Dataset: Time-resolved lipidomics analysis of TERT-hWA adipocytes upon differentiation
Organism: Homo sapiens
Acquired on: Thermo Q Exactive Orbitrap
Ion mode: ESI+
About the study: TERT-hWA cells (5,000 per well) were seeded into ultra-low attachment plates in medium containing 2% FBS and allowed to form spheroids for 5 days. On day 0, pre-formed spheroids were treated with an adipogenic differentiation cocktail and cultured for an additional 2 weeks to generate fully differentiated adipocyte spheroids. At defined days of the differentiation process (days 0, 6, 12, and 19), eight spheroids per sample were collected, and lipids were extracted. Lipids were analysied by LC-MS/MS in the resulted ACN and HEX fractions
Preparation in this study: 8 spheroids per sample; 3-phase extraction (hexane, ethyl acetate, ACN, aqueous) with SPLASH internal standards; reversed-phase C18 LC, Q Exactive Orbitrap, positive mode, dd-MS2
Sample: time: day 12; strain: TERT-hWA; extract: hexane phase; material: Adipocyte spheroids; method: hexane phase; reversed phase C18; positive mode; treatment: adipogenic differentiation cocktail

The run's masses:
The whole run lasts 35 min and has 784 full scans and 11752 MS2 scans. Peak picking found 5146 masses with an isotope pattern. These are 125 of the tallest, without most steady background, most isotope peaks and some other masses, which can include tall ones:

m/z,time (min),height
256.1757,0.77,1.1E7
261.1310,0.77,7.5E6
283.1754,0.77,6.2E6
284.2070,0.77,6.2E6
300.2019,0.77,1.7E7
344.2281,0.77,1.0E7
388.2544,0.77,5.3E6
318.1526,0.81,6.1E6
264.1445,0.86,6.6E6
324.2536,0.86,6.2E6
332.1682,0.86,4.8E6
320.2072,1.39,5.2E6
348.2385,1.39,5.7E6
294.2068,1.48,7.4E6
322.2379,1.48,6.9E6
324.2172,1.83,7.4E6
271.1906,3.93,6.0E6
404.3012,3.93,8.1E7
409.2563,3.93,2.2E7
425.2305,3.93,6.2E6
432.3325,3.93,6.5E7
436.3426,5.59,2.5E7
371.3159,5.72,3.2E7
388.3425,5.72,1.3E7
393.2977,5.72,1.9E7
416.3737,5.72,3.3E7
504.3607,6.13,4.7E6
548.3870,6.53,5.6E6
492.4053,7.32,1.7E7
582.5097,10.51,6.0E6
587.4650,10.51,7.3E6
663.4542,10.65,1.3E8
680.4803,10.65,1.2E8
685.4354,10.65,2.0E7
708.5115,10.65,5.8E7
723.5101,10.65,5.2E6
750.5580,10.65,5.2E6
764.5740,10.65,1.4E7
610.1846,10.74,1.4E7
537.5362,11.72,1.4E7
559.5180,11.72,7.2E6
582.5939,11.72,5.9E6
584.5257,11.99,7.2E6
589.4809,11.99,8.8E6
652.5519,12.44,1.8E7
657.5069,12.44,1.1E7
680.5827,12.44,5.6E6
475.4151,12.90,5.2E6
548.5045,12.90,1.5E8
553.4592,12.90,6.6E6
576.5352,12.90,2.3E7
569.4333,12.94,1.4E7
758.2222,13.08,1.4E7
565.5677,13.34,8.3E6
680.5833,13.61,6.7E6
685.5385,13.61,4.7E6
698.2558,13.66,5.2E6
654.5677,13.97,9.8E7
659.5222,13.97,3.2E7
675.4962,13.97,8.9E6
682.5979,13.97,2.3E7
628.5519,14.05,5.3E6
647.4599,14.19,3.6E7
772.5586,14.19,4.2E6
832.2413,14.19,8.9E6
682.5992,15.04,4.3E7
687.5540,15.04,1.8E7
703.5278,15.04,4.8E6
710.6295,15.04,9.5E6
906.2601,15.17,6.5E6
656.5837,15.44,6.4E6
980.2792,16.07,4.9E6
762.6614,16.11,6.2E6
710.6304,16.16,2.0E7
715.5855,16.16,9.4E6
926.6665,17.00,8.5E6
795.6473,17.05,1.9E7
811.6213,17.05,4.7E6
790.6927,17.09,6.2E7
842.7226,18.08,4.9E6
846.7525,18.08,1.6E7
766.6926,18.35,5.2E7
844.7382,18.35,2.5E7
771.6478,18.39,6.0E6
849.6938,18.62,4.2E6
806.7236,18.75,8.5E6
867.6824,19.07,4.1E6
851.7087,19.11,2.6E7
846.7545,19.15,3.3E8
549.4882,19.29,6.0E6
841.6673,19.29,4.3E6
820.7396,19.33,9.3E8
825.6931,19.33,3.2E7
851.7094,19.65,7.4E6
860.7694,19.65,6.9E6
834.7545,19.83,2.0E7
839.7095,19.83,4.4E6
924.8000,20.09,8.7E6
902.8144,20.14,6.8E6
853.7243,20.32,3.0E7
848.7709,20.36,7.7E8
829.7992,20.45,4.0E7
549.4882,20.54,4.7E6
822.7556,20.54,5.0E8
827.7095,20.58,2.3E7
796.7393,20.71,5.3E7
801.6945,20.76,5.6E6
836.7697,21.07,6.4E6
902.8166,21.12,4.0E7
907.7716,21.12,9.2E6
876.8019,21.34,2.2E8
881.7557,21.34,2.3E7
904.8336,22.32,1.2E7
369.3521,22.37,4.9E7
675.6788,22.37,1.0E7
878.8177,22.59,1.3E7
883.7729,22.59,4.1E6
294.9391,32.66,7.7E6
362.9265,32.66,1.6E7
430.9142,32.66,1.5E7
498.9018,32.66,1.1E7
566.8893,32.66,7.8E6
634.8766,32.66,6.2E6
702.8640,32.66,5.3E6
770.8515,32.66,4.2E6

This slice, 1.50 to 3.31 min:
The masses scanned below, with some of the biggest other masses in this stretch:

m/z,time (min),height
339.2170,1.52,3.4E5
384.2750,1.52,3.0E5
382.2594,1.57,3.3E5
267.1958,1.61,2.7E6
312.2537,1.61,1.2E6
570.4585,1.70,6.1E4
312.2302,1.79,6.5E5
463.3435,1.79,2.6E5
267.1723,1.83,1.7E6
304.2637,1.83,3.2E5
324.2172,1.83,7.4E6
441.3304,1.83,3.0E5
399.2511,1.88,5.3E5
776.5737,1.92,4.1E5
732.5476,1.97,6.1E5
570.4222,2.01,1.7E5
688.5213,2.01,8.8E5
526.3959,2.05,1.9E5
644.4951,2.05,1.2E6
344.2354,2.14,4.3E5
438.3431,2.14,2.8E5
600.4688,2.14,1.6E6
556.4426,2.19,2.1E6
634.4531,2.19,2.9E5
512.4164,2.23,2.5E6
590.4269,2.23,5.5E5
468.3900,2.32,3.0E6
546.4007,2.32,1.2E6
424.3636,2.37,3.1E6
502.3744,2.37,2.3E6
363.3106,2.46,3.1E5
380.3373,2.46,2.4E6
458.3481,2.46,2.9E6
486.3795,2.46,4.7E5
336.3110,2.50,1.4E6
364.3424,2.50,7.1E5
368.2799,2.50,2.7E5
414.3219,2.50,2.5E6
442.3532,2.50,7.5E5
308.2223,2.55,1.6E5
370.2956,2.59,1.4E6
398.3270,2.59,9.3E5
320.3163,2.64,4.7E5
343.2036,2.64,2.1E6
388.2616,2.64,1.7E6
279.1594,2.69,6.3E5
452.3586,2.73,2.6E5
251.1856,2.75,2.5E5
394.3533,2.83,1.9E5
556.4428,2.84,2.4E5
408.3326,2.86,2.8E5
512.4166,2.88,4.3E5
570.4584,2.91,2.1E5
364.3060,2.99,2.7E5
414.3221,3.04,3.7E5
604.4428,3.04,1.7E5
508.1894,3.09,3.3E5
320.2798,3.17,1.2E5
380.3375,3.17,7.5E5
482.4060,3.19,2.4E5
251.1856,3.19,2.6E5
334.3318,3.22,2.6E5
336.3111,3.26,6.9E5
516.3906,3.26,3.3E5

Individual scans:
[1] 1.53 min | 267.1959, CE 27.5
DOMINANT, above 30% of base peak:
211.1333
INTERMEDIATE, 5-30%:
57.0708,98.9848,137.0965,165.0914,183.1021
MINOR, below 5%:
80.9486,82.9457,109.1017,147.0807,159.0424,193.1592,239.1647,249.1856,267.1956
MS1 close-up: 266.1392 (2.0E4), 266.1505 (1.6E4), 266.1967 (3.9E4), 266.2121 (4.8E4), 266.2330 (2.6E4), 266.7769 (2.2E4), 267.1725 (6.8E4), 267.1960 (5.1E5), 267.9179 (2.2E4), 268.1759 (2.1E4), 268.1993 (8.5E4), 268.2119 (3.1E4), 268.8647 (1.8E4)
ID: The ion is C16H27O3+. Confidence 0.99.
Assigned peaks: m/z 57.0708 C4H9+; m/z 137.0965 C9H13O+ (loss of C7H14O2); m/z 165.0914 C10H13O2+ (loss of C6H14O); m/z 183.1021 C10H15O3+ (loss of C6H12); m/z 211.1333 C12H19O3+ (loss of C4H8); m/z 267.1956 C16H27O3+ precursor

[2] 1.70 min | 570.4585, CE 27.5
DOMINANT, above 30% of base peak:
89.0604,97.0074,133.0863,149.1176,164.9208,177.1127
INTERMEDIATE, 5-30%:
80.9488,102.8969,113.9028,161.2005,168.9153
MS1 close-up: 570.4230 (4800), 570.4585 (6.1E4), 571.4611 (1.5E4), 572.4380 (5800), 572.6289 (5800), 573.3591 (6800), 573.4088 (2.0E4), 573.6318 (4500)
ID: Best ion formula, uncertain: C29H64NO9+. The call may need more than this one scan. Confidence 0.82.
Assigned peaks: m/z 89.0604 C4H9O2+; m/z 133.0863 C6H13O3+; m/z 149.1176 C7H17O3+; m/z 177.1127 C8H17O4+
Chance of each structure for C29H60O9 [M+NH4]+: CCCCCCCCCCCCCOCCOCCOCCOCCOCCOCCOCCOCCO 0.34; CC(C)CCCCCCCCCCOCCOCCOCCOCCOCCOCCOCCOCCO 0.05; not listed 0.61

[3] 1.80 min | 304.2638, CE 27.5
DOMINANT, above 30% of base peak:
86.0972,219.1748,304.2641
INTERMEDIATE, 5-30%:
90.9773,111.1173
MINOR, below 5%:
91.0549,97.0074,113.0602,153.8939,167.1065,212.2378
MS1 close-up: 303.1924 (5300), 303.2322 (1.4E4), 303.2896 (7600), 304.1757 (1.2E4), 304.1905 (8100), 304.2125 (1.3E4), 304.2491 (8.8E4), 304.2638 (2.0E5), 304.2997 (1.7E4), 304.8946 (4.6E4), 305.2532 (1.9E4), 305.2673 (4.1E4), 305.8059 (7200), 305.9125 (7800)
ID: Likely formula C20H33NO ([M+H]+, ion C20H34NO+). Confidence 0.97.
Assigned peaks: m/z 86.0972 C5H12N+; m/z 111.1173 C8H15+ (loss of C12H19NO); m/z 219.1748 C15H23O+ (loss of C5H11N); m/z 304.2641 C20H34NO+ precursor
Chance of each structure for C20H33NO [M+H]+: CC(C)(C)CC(C)(C)c1ccc(O)c(CN2CCCCC2)c1 0.10; 2,4-ditert-butyl-6-(piperidin-1-ylmethyl)phenol, CC(C)(C)c1cc(CN2CCCCC2)c(O)c(C(C)(C)C)c1 0.05; 2,6-ditert-butyl-4-(piperidin-1-ylmethyl)phenol, CC(C)(C)c1cc(CN2CCCCC2)cc(C(C)(C)C)c1O 0.04; not listed 0.81

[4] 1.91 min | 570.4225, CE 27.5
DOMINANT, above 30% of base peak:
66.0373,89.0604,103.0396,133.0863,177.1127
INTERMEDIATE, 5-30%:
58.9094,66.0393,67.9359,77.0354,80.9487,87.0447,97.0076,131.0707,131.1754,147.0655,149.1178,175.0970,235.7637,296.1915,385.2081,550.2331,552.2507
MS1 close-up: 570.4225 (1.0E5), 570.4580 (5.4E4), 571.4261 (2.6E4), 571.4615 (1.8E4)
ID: Likely formula C28H56O10 ([M+NH4]+, ion C28H60NO10+). Confidence 0.93.
Assigned peaks: m/z 87.0447 C4H7O2+; m/z 89.0604 C4H9O2+; m/z 103.0396 C4H7O3+; m/z 131.0707 C6H11O3+; m/z 133.0863 C6H13O3+; m/z 147.0655 C6H11O4+; m/z 149.1178 C7H17O3+; m/z 175.0970 C8H15O4+; m/z 177.1127 C8H17O4+; m/z 385.2081 C16H33O10+ (loss of C12H27N)
Chance of each structure for C28H56O10 [M+NH4]+: CCCCCCCCCCCCOC(=O)COCCOCCOCCOCCOCCOCCOCCO (in silico) 0.12; CCCCCCCCCCCCOCCOCCOCCOCCOCCOCCOCCOCC(=O)O 0.05; not listed 0.83

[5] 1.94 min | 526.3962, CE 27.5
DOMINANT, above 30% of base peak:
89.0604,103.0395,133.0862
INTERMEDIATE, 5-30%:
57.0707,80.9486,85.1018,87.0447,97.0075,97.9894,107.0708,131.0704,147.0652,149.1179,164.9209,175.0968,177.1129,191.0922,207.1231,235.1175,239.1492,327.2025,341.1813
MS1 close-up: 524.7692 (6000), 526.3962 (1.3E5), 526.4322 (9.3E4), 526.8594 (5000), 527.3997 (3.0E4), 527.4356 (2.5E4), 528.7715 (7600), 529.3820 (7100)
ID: Likely formula C26H52O9 ([M+NH4]+, ion C26H56NO9+). Confidence 0.97.
Assigned peaks: m/z 57.0707 C4H9+; m/z 85.1018 C6H13+; m/z 87.0447 C4H7O2+; m/z 89.0604 C4H9O2+; m/z 103.0395 C4H7O3+; m/z 107.0708 C4H11O3+; m/z 131.0704 C6H11O3+; m/z 133.0862 C6H13O3+; m/z 147.0652 C6H11O4+; m/z 149.1179 C7H17O3+; m/z 175.0968 C8H15O4+; m/z 177.1129 C8H17O4+; m/z 191.0922 C8H15O5+; m/z 207.1231 C9H19O5+; m/z 239.1492 C10H23O6+; m/z 327.2025 C14H31O8+ (loss of C12H25NO); m/z 341.1813 C14H29O9+ (loss of C12H27N)
Chance of each structure for C26H52O9 [M+NH4]+: CCCCCCCCCCCCOCCOCCOCCOCCOCCOCCOCC(=O)O 0.17; CCCCCCCCOCCOCCOCCOCCOCCOCCOCC(=O)OC(C)(C)C 0.06; CCCCCCCCCCCCOC(=O)COCCOCCOCCOCCOCCOCCO (in silico) 0.04; not listed 0.73

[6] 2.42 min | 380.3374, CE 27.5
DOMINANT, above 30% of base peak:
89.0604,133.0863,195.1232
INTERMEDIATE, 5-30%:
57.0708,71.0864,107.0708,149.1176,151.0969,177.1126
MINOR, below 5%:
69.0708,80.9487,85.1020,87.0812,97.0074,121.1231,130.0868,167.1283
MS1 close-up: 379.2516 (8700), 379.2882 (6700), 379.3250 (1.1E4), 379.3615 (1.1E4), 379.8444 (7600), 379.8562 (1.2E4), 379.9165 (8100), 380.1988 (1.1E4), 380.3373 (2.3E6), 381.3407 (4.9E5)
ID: [M+NH4]+ of C20H42O5; a weak lead is 3,6,9,12-Tetraoxatetracosan-1-ol, CCCCCCCCCCCCOCCOCCOCCOCCO or something close to it. Confidence 0.69.
Assigned peaks: m/z 57.0708 C4H9+; m/z 71.0864 C5H11+; m/z 107.0708 C4H11O3+; m/z 149.1176 C7H17O3+; m/z 151.0969 C6H15O4+; m/z 195.1232 C8H19O5+ (loss of C12H27N)

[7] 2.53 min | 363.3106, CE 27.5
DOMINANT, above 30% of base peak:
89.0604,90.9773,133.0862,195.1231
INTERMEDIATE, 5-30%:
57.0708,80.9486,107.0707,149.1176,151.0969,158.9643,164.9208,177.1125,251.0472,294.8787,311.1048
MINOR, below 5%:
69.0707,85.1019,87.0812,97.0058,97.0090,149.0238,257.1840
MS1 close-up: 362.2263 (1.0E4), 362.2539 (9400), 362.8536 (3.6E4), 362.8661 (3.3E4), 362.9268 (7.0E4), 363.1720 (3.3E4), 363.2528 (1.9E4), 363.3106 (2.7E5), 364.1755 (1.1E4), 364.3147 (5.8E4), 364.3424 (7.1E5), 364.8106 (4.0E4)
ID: Appears at about the same time as scan 6, and the two masses fit one molecule, C20H42O5, as [M+NH4]+ there and [M+H]+ here. The ion is then C20H43O5+.
Assigned peaks: m/z 57.0708 C4H9+; m/z 107.0707 C4H11O3+; m/z 149.1176 C7H17O3+; m/z 151.0969 C6H15O4+; m/z 195.1231 C8H19O5+ (loss of C12H24)

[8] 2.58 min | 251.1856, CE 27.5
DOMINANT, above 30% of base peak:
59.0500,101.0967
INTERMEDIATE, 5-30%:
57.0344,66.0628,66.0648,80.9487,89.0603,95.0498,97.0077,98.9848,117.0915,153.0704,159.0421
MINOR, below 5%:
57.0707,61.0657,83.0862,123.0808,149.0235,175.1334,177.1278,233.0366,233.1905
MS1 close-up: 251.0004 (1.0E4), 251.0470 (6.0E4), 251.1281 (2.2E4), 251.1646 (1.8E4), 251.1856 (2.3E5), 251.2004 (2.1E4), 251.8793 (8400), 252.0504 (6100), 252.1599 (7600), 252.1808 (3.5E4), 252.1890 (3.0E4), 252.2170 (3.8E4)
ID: Likely formula C12H26O5 ([M+H]+, ion C12H27O5+). Confidence 0.97.
Assigned peaks: m/z 57.0344 C3H5O+; m/z 59.0500 C3H7O+ (loss of C9H20O4); m/z 83.0862 C6H11+; m/z 89.0603 C4H9O2+ (loss of C8H18O3); m/z 95.0498 C6H7O+; m/z 101.0967 C6H13O+ (loss of C6H14O4); m/z 117.0915 C6H13O2+ (loss of C6H14O3)
Chance of each structure for C12H26O5 [M+H]+: Tetrapropylene glycol, CC(O)COC(C)COC(C)COC(C)CO 0.31; 1-[2-[2-(2-hydroxypropoxy)propoxy]propoxy]propan-2-ol, CC(O)COCC(C)OCC(C)OCC(C)O 0.06; 3-[3-[3-(3-hydroxypropoxy)propoxy]propoxy]propan-1-ol, OCCCOCCCOCCCOCCCO 0.05; CC(O)COC(C)COCC(C)OCC(C)O 0.03; not listed 0.55

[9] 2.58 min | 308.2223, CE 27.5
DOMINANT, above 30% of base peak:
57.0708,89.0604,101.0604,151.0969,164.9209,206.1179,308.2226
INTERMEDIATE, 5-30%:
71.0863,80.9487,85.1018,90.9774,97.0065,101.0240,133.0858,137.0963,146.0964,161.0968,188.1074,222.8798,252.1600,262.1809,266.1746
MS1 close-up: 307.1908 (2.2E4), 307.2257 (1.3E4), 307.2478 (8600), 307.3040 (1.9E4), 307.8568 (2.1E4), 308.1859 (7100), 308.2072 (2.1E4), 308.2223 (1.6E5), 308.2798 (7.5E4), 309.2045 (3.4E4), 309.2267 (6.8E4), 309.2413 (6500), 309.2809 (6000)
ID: Best ion formula, uncertain: C18H30NO3+. The call may need more than this one scan. Confidence 0.78.
Assigned peaks: m/z 57.0708 C4H9+; m/z 71.0863 C5H11+; m/z 85.1018 C6H13+; m/z 101.0240 C4H5O3+; m/z 101.0604 C5H9O2+; m/z 137.0963 C9H13O+ (loss of C9H17NO2); m/z 161.0968 C11H13O+ (loss of C7H17NO2); m/z 206.1179 C12H16NO2+ (loss of C6H14O); m/z 252.1600 C14H22NO3+ (loss of C4H8); m/z 262.1809 C16H24NO2+ (loss of C2H6O); m/z 308.2226 C18H30NO3+ precursor

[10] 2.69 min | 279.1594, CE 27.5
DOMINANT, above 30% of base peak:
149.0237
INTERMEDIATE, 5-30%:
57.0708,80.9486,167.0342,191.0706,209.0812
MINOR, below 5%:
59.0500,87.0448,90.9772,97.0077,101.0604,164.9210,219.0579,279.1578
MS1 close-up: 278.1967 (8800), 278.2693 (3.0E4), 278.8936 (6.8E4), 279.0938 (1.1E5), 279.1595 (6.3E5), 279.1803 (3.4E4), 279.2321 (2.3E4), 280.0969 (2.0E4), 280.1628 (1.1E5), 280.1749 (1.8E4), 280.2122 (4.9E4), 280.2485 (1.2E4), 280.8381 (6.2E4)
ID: Likely formula C16H22O4 ([M+H]+, ion C16H23O4+). Confidence 0.95.
Assigned peaks: m/z 57.0708 C4H9+; m/z 149.0237 C8H5O3+ (loss of C8H18O); m/z 167.0342 C8H7O4+ (loss of C8H16); m/z 191.0706 C11H11O3+ (loss of C5H12O); m/z 209.0812 C11H13O4+ (loss of C5H10); m/z 279.1578 C16H23O4+ precursor
Chance of each structure for C16H22O4 [M+H]+: 2-O-pentan-2-yl 1-O-propyl benzene-1,2-dicarboxylate, CCCOC(=O)c1ccccc1C(=O)OC(C)CCC 0.06; Dibutyl phthalate, CCCCOC(=O)c1ccccc1C(=O)OCCCC 0.04; Diisobutyl phthalate, CC(C)COC(=O)c1ccccc1C(=O)OCC(C)C 0.03; not listed 0.87

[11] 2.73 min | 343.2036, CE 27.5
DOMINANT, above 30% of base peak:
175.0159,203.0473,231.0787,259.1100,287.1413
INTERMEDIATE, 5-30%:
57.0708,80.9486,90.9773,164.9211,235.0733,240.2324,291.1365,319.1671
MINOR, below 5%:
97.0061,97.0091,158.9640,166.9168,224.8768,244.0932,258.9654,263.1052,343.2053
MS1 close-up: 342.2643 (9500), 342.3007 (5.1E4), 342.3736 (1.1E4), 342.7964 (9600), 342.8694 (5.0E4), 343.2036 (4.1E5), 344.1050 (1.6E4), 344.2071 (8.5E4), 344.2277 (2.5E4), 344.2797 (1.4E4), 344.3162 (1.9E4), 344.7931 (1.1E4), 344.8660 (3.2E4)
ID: Likely formula C18H31O4P ([M+H]+, ion C18H32O4P+). Confidence 0.97.
Assigned peaks: m/z 57.0708 C4H9+; m/z 175.0159 C6H8O4P+ (loss of C12H24); m/z 203.0473 C8H12O4P+ (loss of C10H20); m/z 231.0787 C10H16O4P+ (loss of C8H16); m/z 259.1100 C12H20O4P+ (loss of C6H12); m/z 287.1413 C14H24O4P+ (loss of C4H8); m/z 343.2053 C18H32O4P+ precursor
Chance of each structure for C18H31O4P [M+H]+: (2,4-ditert-butylphenyl) diethyl phosphate, CCOP(=O)(OCC)Oc1ccc(C(C)(C)C)cc1C(C)(C)C 0.33; 2,6-ditert-butyl-4-diethoxyphosphorylphenol, CCOP(=O)(OCC)c1cc(C(C)(C)C)c(O)c(C(C)(C)C)c1 0.13; not listed 0.54

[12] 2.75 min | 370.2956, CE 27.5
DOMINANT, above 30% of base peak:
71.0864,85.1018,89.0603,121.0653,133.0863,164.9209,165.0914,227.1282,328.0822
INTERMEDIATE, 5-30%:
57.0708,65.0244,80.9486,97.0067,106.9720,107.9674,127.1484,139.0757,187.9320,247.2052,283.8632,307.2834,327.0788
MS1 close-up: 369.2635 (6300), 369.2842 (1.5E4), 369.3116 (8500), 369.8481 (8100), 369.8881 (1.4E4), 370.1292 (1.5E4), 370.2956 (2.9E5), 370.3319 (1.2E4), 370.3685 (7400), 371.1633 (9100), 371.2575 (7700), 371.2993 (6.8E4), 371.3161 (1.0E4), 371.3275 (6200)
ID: Likely formula C21H36O4 ([M+NH4]+, ion C21H40NO4+). Confidence 0.96.
Assigned peaks: m/z 57.0708 C4H9+; m/z 65.0244 CH5O3+; m/z 71.0864 C5H11+; m/z 85.1018 C6H13+; m/z 121.0653 C8H9O+; m/z 127.1484 C9H19+; m/z 139.0757 C8H11O2+; m/z 165.0914 C10H13O2+; m/z 227.1282 C12H19O4+ (loss of C9H21N)

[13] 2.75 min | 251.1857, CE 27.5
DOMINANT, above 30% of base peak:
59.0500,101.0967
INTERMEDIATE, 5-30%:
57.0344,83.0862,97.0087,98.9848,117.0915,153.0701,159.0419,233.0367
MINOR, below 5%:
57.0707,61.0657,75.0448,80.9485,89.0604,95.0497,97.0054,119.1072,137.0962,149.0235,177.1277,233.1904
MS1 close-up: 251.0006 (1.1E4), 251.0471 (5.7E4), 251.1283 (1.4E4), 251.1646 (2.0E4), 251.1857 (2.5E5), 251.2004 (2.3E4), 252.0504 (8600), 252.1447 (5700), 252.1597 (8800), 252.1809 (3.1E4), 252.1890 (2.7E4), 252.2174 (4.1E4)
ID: Likely formula C12H26O5 ([M+H]+, ion C12H27O5+). Confidence 0.97.
Assigned peaks: m/z 57.0344 C3H5O+; m/z 59.0500 C3H7O+ (loss of C9H20O4); m/z 83.0862 C6H11+; m/z 89.0604 C4H9O2+ (loss of C8H18O3); m/z 95.0497 C6H7O+; m/z 101.0967 C6H13O+ (loss of C6H14O4); m/z 117.0915 C6H13O2+ (loss of C6H14O3)
Chance of each structure for C12H26O5 [M+H]+: Tetrapropylene glycol, CC(O)COC(C)COC(C)COC(C)CO 0.31; 1-[2-[2-(2-hydroxypropoxy)propoxy]propoxy]propan-2-ol, CC(O)COCC(C)OCC(C)OCC(C)O 0.06; 3-[3-[3-(3-hydroxypropoxy)propoxy]propoxy]propan-1-ol, OCCCOCCCOCCCOCCCO 0.05; CC(O)COC(C)COCC(C)OCC(C)O 0.03; not listed 0.55

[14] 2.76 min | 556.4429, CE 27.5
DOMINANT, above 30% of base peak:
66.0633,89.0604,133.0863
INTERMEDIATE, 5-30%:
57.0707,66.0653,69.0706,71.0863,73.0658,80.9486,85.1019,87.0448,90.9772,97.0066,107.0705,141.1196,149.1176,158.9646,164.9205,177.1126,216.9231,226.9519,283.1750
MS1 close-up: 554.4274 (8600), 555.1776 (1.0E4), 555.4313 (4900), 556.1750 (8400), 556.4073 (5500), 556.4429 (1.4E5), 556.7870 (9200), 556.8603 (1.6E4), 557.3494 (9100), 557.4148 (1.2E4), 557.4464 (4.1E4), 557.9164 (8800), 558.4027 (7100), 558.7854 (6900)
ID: Likely formula C28H58O9 ([M+NH4]+, ion C28H62NO9+). Confidence 0.97.
Assigned peaks: m/z 57.0707 C4H9+; m/z 69.0706 C5H9+; m/z 71.0863 C5H11+; m/z 73.0658 C4H9O+; m/z 85.1019 C6H13+; m/z 87.0448 C4H7O2+; m/z 89.0604 C4H9O2+; m/z 107.0705 C4H11O3+; m/z 133.0863 C6H13O3+; m/z 149.1176 C7H17O3+; m/z 177.1126 C8H17O4+
Chance of each structure for C28H58O9 [M+NH4]+: Octaethylene glycol monododecyl ether, CCCCCCCCCCCCOCCOCCOCCOCCOCCOCCOCCOCCO 0.46; CCCCCCOCCOCCOCCOCCOCCOCCOCCOCCOCCCCCC 0.05; not listed 0.49

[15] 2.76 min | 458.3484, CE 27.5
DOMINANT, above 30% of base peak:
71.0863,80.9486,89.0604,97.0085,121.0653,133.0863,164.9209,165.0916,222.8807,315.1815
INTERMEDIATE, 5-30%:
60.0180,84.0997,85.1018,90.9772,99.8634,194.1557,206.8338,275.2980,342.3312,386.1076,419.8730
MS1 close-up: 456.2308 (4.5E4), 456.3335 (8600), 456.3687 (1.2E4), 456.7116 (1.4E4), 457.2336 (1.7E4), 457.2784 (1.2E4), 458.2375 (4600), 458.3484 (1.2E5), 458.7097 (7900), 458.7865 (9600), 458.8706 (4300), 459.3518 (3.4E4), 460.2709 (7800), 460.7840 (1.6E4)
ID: The ion is C25H48NO6+. Confidence 0.96.
Assigned peaks: m/z 71.0863 C5H11+; m/z 85.1018 C6H13+; m/z 121.0653 C8H9O+; m/z 165.0916 C10H13O2+; m/z 194.1557 C12H20NO+; m/z 315.1815 C16H27O6+ (loss of C9H21N)

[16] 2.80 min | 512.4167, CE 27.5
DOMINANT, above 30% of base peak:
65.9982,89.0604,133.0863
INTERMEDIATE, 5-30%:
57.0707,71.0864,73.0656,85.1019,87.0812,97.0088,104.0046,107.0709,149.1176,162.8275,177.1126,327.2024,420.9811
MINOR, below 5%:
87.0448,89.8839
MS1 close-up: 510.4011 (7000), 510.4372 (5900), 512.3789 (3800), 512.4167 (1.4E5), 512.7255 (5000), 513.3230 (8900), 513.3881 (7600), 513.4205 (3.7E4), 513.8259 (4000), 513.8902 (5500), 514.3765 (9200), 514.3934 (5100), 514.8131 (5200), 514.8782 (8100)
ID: The ion is C26H58NO8+. Confidence 0.97.
Assigned peaks: m/z 57.0707 C4H9+; m/z 71.0864 C5H11+; m/z 73.0656 C4H9O+; m/z 85.1019 C6H13+; m/z 87.0448 C4H7O2+; m/z 87.0812 C5H11O+; m/z 89.0604 C4H9O2+; m/z 107.0709 C4H11O3+; m/z 133.0863 C6H13O3+; m/z 149.1176 C7H17O3+; m/z 177.1126 C8H17O4+; m/z 327.2024 C14H31O8+ (loss of C12H27N)

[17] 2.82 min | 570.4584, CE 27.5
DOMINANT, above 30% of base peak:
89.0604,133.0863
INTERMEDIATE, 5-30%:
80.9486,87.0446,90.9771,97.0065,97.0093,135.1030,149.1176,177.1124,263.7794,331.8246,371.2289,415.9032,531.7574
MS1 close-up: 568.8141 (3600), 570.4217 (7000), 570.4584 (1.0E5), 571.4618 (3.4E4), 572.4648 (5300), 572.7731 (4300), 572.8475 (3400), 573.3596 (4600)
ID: Likely formula C29H60O9 ([M+NH4]+, ion C29H64NO9+). Confidence 0.91.
Assigned peaks: m/z 87.0446 C4H7O2+; m/z 89.0604 C4H9O2+; m/z 133.0863 C6H13O3+; m/z 135.1030 C6H15O3+; m/z 149.1176 C7H17O3+; m/z 177.1124 C8H17O4+; m/z 371.2289 C16H35O9+ (loss of C13H29N)
Chance of each structure for C29H60O9 [M+NH4]+: CCCCCCCCCCCC(C)OCCOCCOCCOCCOCCOCCOCCOCCO 0.26; CCCCCCCCCCCCCOCCOCCOCCOCCOCCOCCOCCOCCO 0.14; CCCCCCCCCCC(CC)OCCOCCOCCOCCOCCOCCOCCOCCO (in silico) 0.04; CCCCCCC(CCCCCC)OCCOCCOCCOCCOCCOCCOCCOCCO (in silico) 0.03; not listed 0.53

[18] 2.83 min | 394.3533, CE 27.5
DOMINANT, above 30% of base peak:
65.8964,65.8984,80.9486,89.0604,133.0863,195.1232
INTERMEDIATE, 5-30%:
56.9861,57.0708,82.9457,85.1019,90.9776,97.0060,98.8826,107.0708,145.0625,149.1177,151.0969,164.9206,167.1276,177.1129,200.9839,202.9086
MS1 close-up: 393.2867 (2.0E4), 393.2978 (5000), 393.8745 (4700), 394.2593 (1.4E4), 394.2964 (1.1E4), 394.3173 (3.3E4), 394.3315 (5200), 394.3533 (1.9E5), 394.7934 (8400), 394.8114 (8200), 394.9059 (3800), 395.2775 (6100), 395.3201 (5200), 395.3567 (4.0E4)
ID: Likely formula C21H44O5 ([M+NH4]+, ion C21H48NO5+). Confidence 0.93.
Assigned peaks: m/z 57.0708 C4H9+; m/z 85.1019 C6H13+; m/z 107.0708 C4H11O3+; m/z 149.1177 C7H17O3+; m/z 151.0969 C6H15O4+; m/z 195.1232 C8H19O5+ (loss of C13H29N)
Chance of each structure for C21H44O5 [M+NH4]+: 2-[2-[2-(2-tridecoxyethoxy)ethoxy]ethoxy]ethanol, CCCCCCCCCCCCCOCCOCCOCCOCCO 0.26; CCCCCCCCCCCC(C)OCCOCCOCCOCCO (in silico) 0.04; not listed 0.70

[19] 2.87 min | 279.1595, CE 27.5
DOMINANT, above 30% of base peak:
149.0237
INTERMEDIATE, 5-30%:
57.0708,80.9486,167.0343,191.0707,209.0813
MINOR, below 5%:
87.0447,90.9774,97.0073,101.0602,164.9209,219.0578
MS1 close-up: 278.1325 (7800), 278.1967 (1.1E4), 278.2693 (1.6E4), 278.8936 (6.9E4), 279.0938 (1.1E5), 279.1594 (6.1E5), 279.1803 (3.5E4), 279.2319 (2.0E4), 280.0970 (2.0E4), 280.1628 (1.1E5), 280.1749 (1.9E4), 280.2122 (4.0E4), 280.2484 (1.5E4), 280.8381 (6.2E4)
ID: Likely formula C16H22O4 ([M+H]+, ion C16H23O4+). Confidence 0.95.
Assigned peaks: m/z 57.0708 C4H9+; m/z 149.0237 C8H5O3+ (loss of C8H18O); m/z 167.0343 C8H7O4+ (loss of C8H16); m/z 191.0707 C11H11O3+ (loss of C5H12O); m/z 209.0813 C11H13O4+ (loss of C5H10)
Chance of each structure for C16H22O4 [M+H]+: 2-O-pentan-2-yl 1-O-propyl benzene-1,2-dicarboxylate, CCCOC(=O)c1ccccc1C(=O)OC(C)CCC 0.06; Dibutyl phthalate, CCCCOC(=O)c1ccccc1C(=O)OCCCC 0.04; Diisobutyl phthalate, CC(C)COC(=O)c1ccccc1C(=O)OCC(C)C 0.03; not listed 0.87

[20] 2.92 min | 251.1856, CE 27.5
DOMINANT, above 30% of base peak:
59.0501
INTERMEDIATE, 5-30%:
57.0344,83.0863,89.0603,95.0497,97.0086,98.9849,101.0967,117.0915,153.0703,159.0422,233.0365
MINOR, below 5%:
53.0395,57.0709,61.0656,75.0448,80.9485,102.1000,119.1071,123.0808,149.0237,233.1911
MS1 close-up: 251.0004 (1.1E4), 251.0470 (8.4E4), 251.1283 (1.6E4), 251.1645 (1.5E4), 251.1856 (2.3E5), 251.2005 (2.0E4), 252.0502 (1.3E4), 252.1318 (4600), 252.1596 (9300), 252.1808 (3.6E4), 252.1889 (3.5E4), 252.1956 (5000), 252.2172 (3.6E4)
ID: Likely formula C12H26O5 ([M+H]+, ion C12H27O5+). Confidence 0.97.
Assigned peaks: m/z 57.0344 C3H5O+; m/z 59.0501 C3H7O+ (loss of C9H20O4); m/z 83.0863 C6H11+; m/z 89.0603 C4H9O2+ (loss of C8H18O3); m/z 95.0497 C6H7O+; m/z 101.0967 C6H13O+ (loss of C6H14O4); m/z 117.0915 C6H13O2+ (loss of C6H14O3); m/z 119.1071 C6H15O2+ (loss of C6H12O3)
Chance of each structure for C12H26O5 [M+H]+: Tetrapropylene glycol, CC(O)COC(C)COC(C)COC(C)CO 0.31; 1-[2-[2-(2-hydroxypropoxy)propoxy]propoxy]propan-2-ol, CC(O)COCC(C)OCC(C)OCC(C)O 0.06; 3-[3-[3-(3-hydroxypropoxy)propoxy]propoxy]propan-1-ol, OCCCOCCCOCCCOCCCO 0.05; CC(O)COC(C)COCC(C)OCC(C)O 0.03; not listed 0.55

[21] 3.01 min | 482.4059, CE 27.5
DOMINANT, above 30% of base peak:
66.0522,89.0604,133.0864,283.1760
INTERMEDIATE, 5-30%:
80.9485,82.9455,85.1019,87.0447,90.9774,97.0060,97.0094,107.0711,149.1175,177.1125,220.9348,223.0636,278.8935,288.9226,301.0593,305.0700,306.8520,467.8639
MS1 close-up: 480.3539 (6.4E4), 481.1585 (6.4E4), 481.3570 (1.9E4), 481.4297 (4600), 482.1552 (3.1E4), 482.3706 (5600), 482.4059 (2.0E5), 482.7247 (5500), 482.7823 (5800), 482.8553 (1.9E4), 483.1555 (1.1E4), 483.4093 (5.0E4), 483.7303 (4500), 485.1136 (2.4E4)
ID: Likely formula C25H52O7 ([M+NH4]+, ion C25H56NO7+). Confidence 0.92.
Assigned peaks: m/z 85.1019 C6H13+; m/z 87.0447 C4H7O2+; m/z 107.0711 C4H11O3+; m/z 149.1175 C7H17O3+; m/z 283.1760 C12H27O7+ (loss of C13H29N)
Chance of each structure for C25H52O7 [M+NH4]+: CCCCCCCCCCCCCOCCOCCOCCOCCOCCOCCO 0.15; CCCCCCCCCCCC(C)OCCOCCOCCOCCOCCOCCO (in silico) 0.05; not listed 0.80

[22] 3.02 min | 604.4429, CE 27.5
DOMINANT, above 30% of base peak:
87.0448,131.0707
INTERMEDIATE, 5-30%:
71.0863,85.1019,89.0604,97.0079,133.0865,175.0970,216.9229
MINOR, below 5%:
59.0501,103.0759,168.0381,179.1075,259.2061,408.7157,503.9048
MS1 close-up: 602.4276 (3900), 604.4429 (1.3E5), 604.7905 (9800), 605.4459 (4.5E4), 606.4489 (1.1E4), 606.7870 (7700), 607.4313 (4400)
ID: Likely formula C32H58O9 ([M+NH4]+, ion C32H62NO9+). Confidence 0.94.
Assigned peaks: m/z 59.0501 C3H7O+; m/z 71.0863 C5H11+; m/z 85.1019 C6H13+; m/z 87.0448 C4H7O2+; m/z 103.0759 C5H11O2+; m/z 131.0707 C6H11O3+; m/z 175.0970 C8H15O4+; m/z 179.1075 C11H15O2+; m/z 259.2061 C18H27O+

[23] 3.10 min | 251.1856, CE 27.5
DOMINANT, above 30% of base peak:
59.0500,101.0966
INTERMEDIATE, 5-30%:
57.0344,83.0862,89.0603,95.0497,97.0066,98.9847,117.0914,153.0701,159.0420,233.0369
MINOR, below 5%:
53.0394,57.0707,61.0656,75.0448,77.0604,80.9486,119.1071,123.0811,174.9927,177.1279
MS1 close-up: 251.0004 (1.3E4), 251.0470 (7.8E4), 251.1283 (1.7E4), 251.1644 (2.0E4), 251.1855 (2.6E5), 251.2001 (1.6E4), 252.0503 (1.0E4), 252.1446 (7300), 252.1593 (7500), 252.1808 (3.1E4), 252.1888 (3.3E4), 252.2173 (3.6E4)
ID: Likely formula C12H26O5 ([M+H]+, ion C12H27O5+). Confidence 0.98.
Assigned peaks: m/z 57.0344 C3H5O+; m/z 57.0707 C4H9+ (loss of C8H18O5); m/z 59.0500 C3H7O+ (loss of C9H20O4); m/z 83.0862 C6H11+; m/z 89.0603 C4H9O2+ (loss of C8H18O3); m/z 95.0497 C6H7O+; m/z 101.0966 C6H13O+ (loss of C6H14O4); m/z 117.0914 C6H13O2+ (loss of C6H14O3)
Chance of each structure for C12H26O5 [M+H]+: Tetrapropylene glycol, CC(O)COC(C)COC(C)COC(C)CO 0.31; 1-[2-[2-(2-hydroxypropoxy)propoxy]propoxy]propan-2-ol, CC(O)COCC(C)OCC(C)OCC(C)O 0.06; 3-[3-[3-(3-hydroxypropoxy)propoxy]propoxy]propan-1-ol, OCCCOCCCOCCCOCCCO 0.05; CC(O)COC(C)COCC(C)OCC(C)O 0.03; not listed 0.55

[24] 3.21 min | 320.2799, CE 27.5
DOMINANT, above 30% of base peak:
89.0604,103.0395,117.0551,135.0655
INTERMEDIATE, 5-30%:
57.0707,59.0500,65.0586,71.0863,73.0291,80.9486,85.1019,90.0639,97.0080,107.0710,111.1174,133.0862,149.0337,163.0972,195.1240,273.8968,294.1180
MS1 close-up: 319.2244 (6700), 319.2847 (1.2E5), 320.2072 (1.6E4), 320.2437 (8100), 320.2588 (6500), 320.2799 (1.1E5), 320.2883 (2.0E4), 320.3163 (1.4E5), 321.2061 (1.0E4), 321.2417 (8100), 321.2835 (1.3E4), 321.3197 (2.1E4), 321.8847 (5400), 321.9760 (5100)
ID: Likely formula C17H34O4 ([M+NH4]+, ion C17H38NO4+). Confidence 0.98.
Assigned peaks: m/z 57.0707 C4H9+; m/z 59.0500 C3H7O+; m/z 71.0863 C5H11+; m/z 73.0291 C3H5O2+; m/z 85.1019 C6H13+; m/z 103.0395 C4H7O3+; m/z 107.0710 C4H11O3+; m/z 111.1174 C8H15+; m/z 117.0551 C5H9O3+; m/z 135.0655 C5H11O4+ (loss of C12H27N); m/z 163.0972 C7H15O4+ (loss of C10H23N)
Chance of each structure for C17H34O4 [M+NH4]+: dodecyl 2-(2-methoxyethoxy)acetate, CCCCCCCCCCCCOC(=O)COCCOC 0.16; not listed 0.84

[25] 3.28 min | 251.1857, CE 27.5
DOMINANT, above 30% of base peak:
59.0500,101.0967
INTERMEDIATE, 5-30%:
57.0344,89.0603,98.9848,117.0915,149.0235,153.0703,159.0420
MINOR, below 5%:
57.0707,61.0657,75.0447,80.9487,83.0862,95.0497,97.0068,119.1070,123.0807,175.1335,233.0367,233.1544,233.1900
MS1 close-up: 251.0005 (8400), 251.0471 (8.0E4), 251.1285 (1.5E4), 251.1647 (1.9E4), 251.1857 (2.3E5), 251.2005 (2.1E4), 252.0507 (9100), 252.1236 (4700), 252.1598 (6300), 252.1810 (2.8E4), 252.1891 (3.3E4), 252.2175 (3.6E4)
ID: Likely formula C12H26O5 ([M+H]+, ion C12H27O5+). Confidence 0.98. Class: Organooxygen compounds.
Assigned peaks: m/z 57.0344 C3H5O+; m/z 59.0500 C3H7O+ (loss of C9H20O4); m/z 83.0862 C6H11+; m/z 89.0603 C4H9O2+ (loss of C8H18O3); m/z 101.0967 C6H13O+ (loss of C6H14O4); m/z 117.0915 C6H13O2+ (loss of C6H14O3)
Chance of each structure for C12H26O5 [M+H]+: Tetrapropylene glycol, CC(O)COC(C)COC(C)COC(C)CO 0.31; 1-[2-[2-(2-hydroxypropoxy)propoxy]propoxy]propan-2-ol, CC(O)COCC(C)OCC(C)OCC(C)O 0.06; 3-[3-[3-(3-hydroxypropoxy)propoxy]propoxy]propan-1-ol, OCCCOCCCOCCCOCCCO 0.05; CC(O)COC(C)COCC(C)OCC(C)O 0.03; not listed 0.55

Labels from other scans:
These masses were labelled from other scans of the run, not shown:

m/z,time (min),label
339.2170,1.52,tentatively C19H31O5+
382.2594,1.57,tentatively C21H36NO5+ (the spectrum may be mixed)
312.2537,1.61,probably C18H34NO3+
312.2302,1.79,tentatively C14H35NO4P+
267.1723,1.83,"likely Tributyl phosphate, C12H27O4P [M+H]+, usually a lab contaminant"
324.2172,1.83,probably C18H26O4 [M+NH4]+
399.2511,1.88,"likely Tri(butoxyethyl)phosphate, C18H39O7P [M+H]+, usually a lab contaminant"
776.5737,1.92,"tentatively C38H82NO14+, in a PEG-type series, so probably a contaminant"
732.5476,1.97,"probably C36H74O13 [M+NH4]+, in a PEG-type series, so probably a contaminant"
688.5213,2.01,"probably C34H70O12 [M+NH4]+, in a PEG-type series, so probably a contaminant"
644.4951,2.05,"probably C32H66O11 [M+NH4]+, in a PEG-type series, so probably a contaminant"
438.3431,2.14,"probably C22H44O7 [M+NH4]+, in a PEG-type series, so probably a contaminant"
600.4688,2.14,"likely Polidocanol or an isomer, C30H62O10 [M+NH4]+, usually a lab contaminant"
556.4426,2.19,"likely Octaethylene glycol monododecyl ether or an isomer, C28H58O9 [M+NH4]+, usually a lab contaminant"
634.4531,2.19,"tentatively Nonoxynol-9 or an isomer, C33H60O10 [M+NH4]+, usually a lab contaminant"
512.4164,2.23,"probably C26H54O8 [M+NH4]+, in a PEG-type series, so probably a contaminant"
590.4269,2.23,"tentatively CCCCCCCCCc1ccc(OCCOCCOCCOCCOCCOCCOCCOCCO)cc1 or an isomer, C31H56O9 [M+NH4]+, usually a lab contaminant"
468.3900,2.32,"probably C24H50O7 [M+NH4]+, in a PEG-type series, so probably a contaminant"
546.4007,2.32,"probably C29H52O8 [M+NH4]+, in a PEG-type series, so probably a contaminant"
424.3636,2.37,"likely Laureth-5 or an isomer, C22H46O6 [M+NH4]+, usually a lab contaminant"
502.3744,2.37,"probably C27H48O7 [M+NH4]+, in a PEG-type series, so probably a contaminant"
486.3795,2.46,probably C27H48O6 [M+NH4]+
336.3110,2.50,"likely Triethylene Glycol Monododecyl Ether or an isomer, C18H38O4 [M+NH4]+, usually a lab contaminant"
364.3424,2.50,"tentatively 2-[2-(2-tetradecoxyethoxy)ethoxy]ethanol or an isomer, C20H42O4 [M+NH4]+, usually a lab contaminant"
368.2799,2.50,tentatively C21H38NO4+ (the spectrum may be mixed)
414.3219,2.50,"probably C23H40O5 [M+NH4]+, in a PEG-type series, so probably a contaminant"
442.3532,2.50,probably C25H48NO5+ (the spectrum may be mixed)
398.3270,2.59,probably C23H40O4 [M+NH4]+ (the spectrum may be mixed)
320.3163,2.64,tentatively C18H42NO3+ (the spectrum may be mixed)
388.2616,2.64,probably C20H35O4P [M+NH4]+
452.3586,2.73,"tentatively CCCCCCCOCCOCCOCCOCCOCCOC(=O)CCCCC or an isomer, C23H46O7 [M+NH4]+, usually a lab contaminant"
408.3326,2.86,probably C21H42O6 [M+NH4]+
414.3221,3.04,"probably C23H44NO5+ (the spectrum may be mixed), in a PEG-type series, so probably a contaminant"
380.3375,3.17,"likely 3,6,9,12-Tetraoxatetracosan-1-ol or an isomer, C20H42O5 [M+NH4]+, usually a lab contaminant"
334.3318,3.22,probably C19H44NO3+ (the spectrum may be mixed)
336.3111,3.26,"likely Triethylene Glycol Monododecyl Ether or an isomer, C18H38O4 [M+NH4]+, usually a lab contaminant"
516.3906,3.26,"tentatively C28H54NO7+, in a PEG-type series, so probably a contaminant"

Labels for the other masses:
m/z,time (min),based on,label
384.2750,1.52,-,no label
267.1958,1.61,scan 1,C16H27O3+
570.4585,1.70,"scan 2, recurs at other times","tentatively C29H64NO9+ (perhaps background, or a peak's tail)"
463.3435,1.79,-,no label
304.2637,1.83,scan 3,probably C20H33NO [M+H]+
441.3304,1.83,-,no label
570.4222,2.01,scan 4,"probably C28H56O10 [M+NH4]+, in a PEG-type series, so probably a contaminant"
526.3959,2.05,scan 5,"probably C26H52O9 [M+NH4]+, in a PEG-type series, so probably a contaminant"
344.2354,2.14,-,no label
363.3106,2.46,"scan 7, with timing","probably [M+H]+ of the molecule that gives 380.3373 (tentatively 3,6,9,12-Tetraoxatetracosan-1-ol or an isomer), usually a lab contaminant"
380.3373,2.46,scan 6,"tentatively 3,6,9,12-Tetraoxatetracosan-1-ol or an isomer, C20H42O5 [M+NH4]+, usually a lab contaminant"
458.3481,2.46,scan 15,"C25H48NO6+, in a PEG-type series, so probably a contaminant"
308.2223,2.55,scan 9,tentatively C18H30NO3+
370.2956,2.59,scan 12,"probably C21H36O4 [M+NH4]+, in a PEG-type series, so probably a contaminant"
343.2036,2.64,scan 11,probably C18H31O4P [M+H]+
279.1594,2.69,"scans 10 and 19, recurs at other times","probably C16H22O4 [M+H]+ (perhaps background, or a peak's tail)"
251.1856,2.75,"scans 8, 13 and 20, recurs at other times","probably C12H26O5 [M+H]+ (perhaps background, or a peak's tail)"
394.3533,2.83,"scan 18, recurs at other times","probably C21H44O5 [M+NH4]+ (perhaps background, or a peak's tail)"
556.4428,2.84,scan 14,probably C28H58O9 [M+NH4]+
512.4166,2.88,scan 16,C26H58NO8+
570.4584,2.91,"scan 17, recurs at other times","probably C29H60O9 [M+NH4]+ (perhaps background, or a peak's tail)"
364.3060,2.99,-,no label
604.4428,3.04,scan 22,"probably C32H58O9 [M+NH4]+, in a PEG-type series, so probably a contaminant"
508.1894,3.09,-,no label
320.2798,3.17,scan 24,probably C17H34O4 [M+NH4]+
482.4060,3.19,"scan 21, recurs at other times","probably C25H52O7 [M+NH4]+ (perhaps background, or a peak's tail)"
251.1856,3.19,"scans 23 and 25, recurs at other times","probably C12H26O5 [M+H]+ (perhaps background, or a peak's tail)"

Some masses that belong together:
- At 2.46 min, 2 masses probably come from one molecule, tentatively 3,6,9,12-Tetraoxatetracosan-1-ol or an isomer (C20H42O5), usually a lab contaminant: 380.3373 [M+NH4]+ and 363.3106 [M+H]+.